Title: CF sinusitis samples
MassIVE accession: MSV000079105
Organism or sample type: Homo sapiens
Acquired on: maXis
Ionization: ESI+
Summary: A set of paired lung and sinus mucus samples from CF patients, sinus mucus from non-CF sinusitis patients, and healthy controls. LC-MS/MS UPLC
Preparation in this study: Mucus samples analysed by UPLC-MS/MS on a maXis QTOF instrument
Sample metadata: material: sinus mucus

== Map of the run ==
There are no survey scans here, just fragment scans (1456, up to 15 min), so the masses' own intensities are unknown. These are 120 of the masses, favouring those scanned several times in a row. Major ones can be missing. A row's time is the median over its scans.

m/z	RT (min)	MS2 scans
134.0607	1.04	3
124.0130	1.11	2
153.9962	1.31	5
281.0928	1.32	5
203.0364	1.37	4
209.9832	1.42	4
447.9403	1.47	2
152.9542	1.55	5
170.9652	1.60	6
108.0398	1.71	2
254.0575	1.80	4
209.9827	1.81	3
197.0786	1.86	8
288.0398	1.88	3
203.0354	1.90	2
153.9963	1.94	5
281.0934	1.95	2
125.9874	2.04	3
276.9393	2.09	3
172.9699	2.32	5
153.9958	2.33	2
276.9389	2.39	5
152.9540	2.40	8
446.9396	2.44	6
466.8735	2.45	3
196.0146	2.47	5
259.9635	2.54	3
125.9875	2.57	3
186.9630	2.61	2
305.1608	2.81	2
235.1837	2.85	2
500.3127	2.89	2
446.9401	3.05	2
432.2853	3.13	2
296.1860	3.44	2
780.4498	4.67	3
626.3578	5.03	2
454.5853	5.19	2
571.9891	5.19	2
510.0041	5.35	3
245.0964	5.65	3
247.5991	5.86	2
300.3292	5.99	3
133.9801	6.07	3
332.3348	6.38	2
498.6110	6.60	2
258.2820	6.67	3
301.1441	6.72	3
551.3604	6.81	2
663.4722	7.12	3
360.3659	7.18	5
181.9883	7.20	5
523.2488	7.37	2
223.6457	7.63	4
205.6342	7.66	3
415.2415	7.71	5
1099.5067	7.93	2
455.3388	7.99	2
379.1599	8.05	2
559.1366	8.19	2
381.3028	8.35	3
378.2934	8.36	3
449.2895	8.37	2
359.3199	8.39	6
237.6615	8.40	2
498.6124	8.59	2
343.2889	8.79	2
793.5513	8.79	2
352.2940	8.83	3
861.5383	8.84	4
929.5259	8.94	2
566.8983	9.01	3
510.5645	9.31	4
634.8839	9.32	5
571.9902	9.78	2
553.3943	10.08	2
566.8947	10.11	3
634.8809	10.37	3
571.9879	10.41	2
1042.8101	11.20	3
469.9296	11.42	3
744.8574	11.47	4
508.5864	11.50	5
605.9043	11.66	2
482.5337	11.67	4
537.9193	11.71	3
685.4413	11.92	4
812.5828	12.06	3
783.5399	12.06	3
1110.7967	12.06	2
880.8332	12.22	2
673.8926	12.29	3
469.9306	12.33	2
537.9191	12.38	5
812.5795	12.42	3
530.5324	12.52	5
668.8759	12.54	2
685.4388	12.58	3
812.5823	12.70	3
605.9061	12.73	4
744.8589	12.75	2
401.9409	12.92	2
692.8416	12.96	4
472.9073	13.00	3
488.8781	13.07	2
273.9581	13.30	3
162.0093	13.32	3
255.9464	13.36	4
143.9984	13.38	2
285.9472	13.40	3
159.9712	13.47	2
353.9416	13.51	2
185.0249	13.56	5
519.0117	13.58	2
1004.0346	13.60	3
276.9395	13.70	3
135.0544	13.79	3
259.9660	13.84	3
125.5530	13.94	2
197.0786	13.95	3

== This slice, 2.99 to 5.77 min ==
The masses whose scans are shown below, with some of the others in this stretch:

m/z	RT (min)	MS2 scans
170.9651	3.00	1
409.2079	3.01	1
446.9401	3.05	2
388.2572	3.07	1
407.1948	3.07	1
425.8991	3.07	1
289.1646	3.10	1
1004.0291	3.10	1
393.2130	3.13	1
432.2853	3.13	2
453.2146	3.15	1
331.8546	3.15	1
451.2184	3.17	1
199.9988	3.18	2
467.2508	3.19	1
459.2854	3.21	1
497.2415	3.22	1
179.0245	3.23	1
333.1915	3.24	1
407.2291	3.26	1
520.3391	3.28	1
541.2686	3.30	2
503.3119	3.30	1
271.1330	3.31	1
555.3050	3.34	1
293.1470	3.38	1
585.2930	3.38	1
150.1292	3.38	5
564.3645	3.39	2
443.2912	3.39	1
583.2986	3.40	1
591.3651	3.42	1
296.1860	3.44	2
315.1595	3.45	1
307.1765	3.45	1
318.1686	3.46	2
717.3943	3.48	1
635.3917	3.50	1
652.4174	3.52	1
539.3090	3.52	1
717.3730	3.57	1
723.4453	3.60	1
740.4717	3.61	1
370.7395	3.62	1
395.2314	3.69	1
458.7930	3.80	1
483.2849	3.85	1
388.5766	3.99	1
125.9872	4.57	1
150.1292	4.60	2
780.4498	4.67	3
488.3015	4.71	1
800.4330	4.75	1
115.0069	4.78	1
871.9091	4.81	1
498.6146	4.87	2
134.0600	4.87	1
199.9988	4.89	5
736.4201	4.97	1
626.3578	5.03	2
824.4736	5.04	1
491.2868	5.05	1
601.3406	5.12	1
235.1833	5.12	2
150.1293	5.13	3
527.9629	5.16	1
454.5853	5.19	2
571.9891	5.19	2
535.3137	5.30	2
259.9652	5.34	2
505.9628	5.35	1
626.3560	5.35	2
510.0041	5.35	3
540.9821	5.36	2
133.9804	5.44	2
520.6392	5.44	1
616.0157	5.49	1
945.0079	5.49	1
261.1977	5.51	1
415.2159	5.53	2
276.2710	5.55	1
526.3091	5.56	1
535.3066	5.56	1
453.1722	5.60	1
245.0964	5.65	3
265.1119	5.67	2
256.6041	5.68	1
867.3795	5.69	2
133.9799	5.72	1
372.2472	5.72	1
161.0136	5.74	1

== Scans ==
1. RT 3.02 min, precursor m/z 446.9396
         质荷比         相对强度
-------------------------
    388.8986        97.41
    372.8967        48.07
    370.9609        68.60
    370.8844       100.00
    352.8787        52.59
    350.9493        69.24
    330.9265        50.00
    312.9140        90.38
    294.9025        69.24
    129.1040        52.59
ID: Reads as inorganic or metal-containing ion.

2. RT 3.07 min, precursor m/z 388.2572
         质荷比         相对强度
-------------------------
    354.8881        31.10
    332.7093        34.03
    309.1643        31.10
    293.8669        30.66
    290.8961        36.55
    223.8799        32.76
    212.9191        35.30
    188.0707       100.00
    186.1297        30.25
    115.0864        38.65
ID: No annotation.

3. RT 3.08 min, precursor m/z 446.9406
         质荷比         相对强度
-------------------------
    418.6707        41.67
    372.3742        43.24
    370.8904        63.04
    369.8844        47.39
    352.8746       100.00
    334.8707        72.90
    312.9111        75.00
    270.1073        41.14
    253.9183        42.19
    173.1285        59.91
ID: Reads as inorganic or metal-containing ion.

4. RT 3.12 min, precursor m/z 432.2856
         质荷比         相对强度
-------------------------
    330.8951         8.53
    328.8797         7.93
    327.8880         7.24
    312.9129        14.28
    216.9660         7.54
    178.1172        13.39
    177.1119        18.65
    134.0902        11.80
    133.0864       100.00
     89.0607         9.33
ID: Unassigned.

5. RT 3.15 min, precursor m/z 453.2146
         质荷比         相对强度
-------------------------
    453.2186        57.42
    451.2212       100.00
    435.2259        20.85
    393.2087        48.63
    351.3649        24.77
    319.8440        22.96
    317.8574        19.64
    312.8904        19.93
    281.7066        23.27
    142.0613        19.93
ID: Unassigned.

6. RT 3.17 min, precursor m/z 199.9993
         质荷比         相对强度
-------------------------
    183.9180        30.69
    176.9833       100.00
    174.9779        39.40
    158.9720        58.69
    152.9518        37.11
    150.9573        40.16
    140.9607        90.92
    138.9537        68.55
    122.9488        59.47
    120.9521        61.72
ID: Reads as inorganic or metal-containing ion.

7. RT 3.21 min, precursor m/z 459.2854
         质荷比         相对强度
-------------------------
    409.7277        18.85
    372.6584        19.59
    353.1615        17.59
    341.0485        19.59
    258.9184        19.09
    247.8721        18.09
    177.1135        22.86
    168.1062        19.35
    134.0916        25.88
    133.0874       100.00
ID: No confident match or formula.

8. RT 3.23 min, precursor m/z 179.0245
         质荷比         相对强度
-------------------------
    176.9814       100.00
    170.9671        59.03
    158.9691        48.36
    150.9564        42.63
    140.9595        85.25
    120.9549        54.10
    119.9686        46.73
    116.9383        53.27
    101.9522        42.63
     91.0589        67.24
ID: Reads as inorganic or metal-containing ion.

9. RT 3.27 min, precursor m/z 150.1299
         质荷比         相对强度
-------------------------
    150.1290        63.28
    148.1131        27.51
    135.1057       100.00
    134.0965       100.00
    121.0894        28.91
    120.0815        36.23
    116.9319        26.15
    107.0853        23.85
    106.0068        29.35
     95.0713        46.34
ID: Unassigned.

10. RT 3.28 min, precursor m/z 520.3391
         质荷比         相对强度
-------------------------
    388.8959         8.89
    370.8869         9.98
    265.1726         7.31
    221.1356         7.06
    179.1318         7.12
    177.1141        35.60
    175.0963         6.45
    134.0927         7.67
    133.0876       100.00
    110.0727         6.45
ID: Likely undecaethylene glycol, OCCOCCOCCOCCOCCOCCOCCOCCOCCOCCOCCO (C22H46O12, [M+NH4]+).
Peak assignments:
- 133.0876 = C6H13O3+
Chance of each structure for C22H46O12 [M+NH4]+:
- undecaethylene glycol, OCCOCCOCCOCCOCCOCCOCCOCCOCCOCCOCCO: 85%
- none of these: 15%

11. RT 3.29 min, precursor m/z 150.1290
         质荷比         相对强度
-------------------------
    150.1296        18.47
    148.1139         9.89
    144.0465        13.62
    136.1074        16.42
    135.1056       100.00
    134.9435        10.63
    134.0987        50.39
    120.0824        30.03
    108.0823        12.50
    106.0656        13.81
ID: The ion is C10H16N+. This scan alone may not settle the call.
Peak assignments:
- 106.0656 = C7H8N+
- 108.0823 = C7H10N+
- 135.1056 = C9H13N+•
- 150.1296 = C10H16N+ (precursor)

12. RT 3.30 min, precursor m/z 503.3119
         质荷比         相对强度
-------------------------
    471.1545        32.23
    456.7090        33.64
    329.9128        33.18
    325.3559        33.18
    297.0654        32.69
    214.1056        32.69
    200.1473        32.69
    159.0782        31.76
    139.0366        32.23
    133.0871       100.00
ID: Tentative composition C22H47O12+. This scan alone may not settle the call. Some main peaks are unassigned, so the spectrum may be mixed.

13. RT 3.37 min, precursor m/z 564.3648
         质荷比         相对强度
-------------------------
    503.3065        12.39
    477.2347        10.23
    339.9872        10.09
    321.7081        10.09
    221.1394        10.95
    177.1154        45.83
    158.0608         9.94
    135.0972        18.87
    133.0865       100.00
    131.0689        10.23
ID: Tentative composition C24H54NO13+. Class: Organooxygen compounds.
Peak assignments:
- 133.0865 = C6H13O3+
- 158.0608 = C10H8NO+
- 177.1154 = C11H15NO+•
- 221.1394 = C10H21O5+
- 503.3065 = C22H47O12+

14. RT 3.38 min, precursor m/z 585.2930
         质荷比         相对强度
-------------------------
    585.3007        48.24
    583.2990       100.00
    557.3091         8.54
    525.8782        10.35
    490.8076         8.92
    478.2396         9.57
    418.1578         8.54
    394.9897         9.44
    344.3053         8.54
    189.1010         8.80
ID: Tentative composition C24H50KO13+. Another ion of the same compound would help confirm this. Some main peaks are unassigned, so the spectrum may be mixed.

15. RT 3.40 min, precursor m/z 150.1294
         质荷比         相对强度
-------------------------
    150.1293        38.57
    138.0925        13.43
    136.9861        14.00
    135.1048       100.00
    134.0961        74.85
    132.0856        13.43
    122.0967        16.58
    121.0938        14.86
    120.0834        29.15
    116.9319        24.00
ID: The ion is C10H16N+. This scan alone may not settle the call.

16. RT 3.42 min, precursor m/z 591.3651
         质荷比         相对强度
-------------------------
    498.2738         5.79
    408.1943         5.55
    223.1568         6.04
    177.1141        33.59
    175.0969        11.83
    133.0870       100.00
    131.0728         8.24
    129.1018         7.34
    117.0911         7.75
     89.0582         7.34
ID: Likely HO-PEG13-OH, OCCOCCOCCOCCOCCOCCOCCOCCOCCOCCOCCOCCOCCO (C26H54O14, [M+H]+). Class: Organooxygen compounds.
Peak assignments:
- 117.0911 = C6H13O2+
- 133.0870 = C6H13O3+
- 175.0969 = C8H15O4+
Chance of each structure for C26H54O14 [M+H]+:
- HO-PEG13-OH, OCCOCCOCCOCCOCCOCCOCCOCCOCCOCCOCCOCCOCCO: 85%
- none of these: 15%

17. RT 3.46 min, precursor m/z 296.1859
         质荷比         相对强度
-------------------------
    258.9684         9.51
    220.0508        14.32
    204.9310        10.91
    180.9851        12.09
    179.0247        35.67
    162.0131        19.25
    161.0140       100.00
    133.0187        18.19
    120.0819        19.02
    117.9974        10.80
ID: Unknown.

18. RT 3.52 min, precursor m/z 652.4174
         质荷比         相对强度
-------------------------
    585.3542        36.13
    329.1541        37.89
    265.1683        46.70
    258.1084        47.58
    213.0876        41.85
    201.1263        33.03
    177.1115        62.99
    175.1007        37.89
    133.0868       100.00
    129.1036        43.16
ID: Unassigned.

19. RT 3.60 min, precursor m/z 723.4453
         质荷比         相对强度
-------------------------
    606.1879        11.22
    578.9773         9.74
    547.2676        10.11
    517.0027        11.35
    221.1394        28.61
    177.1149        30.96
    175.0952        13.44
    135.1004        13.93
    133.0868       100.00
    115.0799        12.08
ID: Likely HO-PEG16-OH, OCCOCCOCCOCCOCCOCCOCCOCCOCCOCCOCCOCCOCCOCCOCCOCCO (C32H66O17, [M+H]+).
Peak assignments:
- 133.0868 = C6H13O3+
- 221.1394 = C10H21O5+
Chance of each structure for C32H66O17 [M+H]+:
- HO-PEG16-OH, OCCOCCOCCOCCOCCOCCOCCOCCOCCOCCOCCOCCOCCOCCOCCOCCO: 83%
- none of these: 17%

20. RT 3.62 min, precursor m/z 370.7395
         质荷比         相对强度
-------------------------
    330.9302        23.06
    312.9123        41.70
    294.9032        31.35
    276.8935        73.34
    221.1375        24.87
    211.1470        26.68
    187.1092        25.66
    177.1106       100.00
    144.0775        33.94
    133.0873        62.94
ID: No confident match or formula.

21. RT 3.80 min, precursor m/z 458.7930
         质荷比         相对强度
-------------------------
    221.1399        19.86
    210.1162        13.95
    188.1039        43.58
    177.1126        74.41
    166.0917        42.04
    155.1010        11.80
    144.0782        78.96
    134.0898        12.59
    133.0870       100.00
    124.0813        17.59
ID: Unknown.

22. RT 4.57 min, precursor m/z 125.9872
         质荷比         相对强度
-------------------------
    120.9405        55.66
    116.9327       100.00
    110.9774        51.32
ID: Reads as inorganic or metal-containing ion. This scan alone may not settle the call.

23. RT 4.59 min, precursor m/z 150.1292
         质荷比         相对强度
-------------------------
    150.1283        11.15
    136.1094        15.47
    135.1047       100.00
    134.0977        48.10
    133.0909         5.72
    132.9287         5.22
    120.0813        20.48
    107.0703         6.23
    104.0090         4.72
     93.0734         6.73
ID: Ranked ion formulas (unconfirmed): C10H16N+ 0.62. Top candidate: [M+H]+ of C10H15N. If C10H16N+: peaks explained: 134.0977 C9H12N+, 120.0813 C8H10N+.

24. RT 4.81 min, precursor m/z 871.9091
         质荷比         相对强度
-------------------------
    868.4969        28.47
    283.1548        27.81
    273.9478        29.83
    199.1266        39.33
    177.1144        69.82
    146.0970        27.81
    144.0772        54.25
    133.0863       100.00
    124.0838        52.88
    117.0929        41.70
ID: No annotation.

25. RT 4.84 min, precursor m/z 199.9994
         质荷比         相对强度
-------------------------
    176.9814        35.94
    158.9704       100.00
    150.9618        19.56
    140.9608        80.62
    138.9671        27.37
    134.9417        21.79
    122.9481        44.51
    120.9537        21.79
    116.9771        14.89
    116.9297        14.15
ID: Reads as inorganic or metal-containing ion.

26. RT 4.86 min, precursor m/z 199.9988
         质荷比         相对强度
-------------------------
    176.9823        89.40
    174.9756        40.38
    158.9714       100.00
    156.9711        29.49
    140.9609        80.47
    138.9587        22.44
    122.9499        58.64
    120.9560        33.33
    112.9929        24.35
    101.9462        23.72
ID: Reads as inorganic or metal-containing ion.

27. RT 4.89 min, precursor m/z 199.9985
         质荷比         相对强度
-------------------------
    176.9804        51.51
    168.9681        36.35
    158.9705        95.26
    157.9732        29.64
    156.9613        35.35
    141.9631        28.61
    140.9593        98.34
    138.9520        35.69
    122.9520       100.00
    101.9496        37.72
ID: Reads as inorganic or metal-containing ion.

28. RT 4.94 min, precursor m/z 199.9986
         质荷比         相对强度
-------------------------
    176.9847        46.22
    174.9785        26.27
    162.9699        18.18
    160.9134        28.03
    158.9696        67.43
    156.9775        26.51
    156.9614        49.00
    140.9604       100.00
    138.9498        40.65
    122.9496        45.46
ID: Reads as inorganic or metal-containing ion.

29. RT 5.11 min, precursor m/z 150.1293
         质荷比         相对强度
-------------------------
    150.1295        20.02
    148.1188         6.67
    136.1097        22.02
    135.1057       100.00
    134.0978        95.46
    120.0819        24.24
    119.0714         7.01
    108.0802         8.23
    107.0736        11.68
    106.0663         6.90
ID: Ranked ion formulas (unconfirmed): C10H16N+ 0.74. Top candidate: [M+H]+ of C10H15N. If C10H16N+: assigned product ions: 134.0978 C9H12N+, 120.0819 C8H10N+, 106.0663 C7H8N+.

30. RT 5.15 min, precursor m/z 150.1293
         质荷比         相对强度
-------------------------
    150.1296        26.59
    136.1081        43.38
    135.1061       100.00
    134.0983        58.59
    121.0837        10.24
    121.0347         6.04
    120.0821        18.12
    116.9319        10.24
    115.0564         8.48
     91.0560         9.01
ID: Unknown.

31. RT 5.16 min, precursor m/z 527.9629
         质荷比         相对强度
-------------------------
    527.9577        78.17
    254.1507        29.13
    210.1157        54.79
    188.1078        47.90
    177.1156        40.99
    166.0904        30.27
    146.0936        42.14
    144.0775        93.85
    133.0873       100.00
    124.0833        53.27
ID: No annotation.

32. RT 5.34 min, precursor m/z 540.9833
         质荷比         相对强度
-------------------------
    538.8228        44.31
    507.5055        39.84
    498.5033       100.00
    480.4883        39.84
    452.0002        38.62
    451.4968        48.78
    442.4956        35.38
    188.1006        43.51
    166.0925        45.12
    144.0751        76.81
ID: Unknown.

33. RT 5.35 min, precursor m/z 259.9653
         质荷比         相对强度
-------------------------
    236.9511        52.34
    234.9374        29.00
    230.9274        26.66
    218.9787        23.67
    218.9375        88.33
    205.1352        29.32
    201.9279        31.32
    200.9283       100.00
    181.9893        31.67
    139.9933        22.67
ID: Reads as inorganic or metal-containing ion.

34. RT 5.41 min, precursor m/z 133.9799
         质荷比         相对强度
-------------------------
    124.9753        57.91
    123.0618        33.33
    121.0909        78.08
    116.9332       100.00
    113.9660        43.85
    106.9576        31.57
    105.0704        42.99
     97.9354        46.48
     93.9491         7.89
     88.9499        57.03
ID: Reads as inorganic or metal-containing ion.

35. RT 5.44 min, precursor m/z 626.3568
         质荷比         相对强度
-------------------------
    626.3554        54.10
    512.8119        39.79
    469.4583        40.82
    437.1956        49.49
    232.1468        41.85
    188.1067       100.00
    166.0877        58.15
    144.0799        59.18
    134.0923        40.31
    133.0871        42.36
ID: No annotation.

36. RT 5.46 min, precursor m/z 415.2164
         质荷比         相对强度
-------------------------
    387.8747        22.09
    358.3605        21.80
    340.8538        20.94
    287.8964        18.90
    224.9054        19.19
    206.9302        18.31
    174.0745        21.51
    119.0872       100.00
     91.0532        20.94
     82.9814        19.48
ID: Tentative composition C24H31O6+. This scan alone may not settle the call. Some main peaks are unassigned, so the spectrum may be mixed.

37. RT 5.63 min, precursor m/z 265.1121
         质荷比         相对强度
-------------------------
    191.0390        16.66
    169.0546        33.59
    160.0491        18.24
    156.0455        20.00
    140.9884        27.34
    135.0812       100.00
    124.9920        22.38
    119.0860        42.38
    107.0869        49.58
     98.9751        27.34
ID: Ranked ion formulas (unconfirmed): C11H21O5S+ 0.17.

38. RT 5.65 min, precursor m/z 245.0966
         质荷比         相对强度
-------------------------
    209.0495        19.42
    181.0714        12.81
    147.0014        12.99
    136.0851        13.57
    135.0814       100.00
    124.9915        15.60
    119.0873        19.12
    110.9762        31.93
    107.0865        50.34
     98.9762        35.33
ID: No confident match or formula.

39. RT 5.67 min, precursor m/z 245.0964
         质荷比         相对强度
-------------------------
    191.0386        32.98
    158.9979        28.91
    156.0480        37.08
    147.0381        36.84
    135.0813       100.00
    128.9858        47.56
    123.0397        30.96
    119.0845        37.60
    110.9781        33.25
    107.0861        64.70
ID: Not annotated.

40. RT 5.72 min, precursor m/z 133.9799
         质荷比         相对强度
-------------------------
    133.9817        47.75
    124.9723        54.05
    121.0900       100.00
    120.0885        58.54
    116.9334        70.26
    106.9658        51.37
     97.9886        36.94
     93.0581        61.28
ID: Reads as inorganic or metal-containing ion. This scan alone may not settle the call.

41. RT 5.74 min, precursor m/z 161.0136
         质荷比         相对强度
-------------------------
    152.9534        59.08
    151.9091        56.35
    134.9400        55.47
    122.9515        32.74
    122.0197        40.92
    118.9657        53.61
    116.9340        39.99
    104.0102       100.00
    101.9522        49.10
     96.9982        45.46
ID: Reads as inorganic or metal-containing ion.

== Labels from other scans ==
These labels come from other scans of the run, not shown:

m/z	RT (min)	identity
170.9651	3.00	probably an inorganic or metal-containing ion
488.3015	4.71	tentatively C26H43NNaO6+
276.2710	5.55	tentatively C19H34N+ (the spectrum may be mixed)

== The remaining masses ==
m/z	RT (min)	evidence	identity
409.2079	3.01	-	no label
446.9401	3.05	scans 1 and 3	probably an inorganic or metal-containing ion
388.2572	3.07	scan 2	no label
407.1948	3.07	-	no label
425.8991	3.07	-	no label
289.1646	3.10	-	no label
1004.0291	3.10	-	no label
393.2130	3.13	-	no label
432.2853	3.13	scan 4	no label
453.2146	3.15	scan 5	no label
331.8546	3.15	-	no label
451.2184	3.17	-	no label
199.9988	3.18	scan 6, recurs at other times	probably an inorganic or metal-containing ion (perhaps background, or a peak's tail)
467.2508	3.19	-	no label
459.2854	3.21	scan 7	no label
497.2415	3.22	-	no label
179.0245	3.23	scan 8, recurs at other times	probably an inorganic or metal-containing ion (perhaps background, or a peak's tail)
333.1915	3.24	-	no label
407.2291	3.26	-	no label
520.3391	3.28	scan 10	likely undecaethylene glycol, C22H46O12 [M+NH4]+, usually a lab contaminant
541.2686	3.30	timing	probably [M+K]+ of the molecule that gives 520.3391 (likely undecaethylene glycol), usually a lab contaminant
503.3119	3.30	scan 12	tentatively C22H47O12+ (the spectrum may be mixed)
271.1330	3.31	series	likely a PEG-type polymer or detergent, in a series with steps of C2H4O
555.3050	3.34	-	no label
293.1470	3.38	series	likely a PEG-type polymer or detergent, in a series with steps of C2H4O
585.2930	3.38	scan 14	tentatively C24H50KO13+ (the spectrum may be mixed)
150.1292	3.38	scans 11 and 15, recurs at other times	probably C10H16N+ (perhaps background, or a peak's tail)
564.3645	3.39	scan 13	tentatively C24H54NO13+
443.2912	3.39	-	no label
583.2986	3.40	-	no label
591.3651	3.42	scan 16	likely HO-PEG13-OH, C26H54O14 [M+H]+, usually a lab contaminant
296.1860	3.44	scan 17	no label
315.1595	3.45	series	likely a PEG-type polymer or detergent, in a series with steps of C2H4O
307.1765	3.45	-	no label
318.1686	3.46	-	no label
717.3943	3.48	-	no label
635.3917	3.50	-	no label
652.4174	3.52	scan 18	no label
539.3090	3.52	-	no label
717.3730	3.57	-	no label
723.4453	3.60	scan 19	likely HO-PEG16-OH, C32H66O17 [M+H]+, usually a lab contaminant
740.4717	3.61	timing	probably [M+NH4]+ of the molecule that gives 723.4453 (likely HO-PEG16-OH), usually a lab contaminant
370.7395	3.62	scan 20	no label
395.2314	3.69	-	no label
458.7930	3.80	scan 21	no label
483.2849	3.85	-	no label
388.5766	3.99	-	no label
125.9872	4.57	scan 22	probably an inorganic or metal-containing ion
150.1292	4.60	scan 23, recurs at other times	no label (perhaps background, or a peak's tail)
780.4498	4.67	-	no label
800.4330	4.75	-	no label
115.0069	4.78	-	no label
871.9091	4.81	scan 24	no label
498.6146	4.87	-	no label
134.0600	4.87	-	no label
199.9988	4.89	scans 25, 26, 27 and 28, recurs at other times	probably an inorganic or metal-containing ion (perhaps background, or a peak's tail)
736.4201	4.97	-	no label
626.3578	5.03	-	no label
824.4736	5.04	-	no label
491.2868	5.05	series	likely a PEG-type polymer or detergent, in a series with steps of C2H4O
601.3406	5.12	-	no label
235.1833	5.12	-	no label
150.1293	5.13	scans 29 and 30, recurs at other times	no label (perhaps background, or a peak's tail)
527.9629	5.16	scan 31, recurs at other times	no label (perhaps background, or a peak's tail)
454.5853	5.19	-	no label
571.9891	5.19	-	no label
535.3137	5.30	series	likely a PEG-type polymer or detergent, in a series with steps of C2H4O
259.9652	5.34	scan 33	probably an inorganic or metal-containing ion
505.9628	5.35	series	likely a PEG-type polymer or detergent, in a series with steps of C2H4O
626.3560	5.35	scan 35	no label
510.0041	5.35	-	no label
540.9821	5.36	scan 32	no label
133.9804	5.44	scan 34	probably an inorganic or metal-containing ion
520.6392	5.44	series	likely a PEG-type polymer or detergent, in a series with steps of C2H4O
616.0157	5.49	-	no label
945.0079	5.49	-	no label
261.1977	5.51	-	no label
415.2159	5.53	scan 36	tentatively C24H31O6+ (the spectrum may be mixed)
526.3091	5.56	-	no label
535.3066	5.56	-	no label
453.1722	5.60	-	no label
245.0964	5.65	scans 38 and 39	no label
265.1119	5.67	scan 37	no label
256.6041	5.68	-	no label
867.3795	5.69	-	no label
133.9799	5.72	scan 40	probably an inorganic or metal-containing ion
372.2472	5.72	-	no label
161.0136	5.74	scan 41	probably an inorganic or metal-containing ion

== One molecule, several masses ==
- At 3.28 min, 2 masses probably come from one molecule, likely undecaethylene glycol (C22H46O12), usually a lab contaminant: 520.3391 [M+NH4]+ and 541.2686 [M+K]+.
- At 3.60 min, 2 masses probably come from one molecule, likely HO-PEG16-OH (C32H66O17), usually a lab contaminant: 723.4453 [M+H]+ and 740.4717 [M+NH4]+.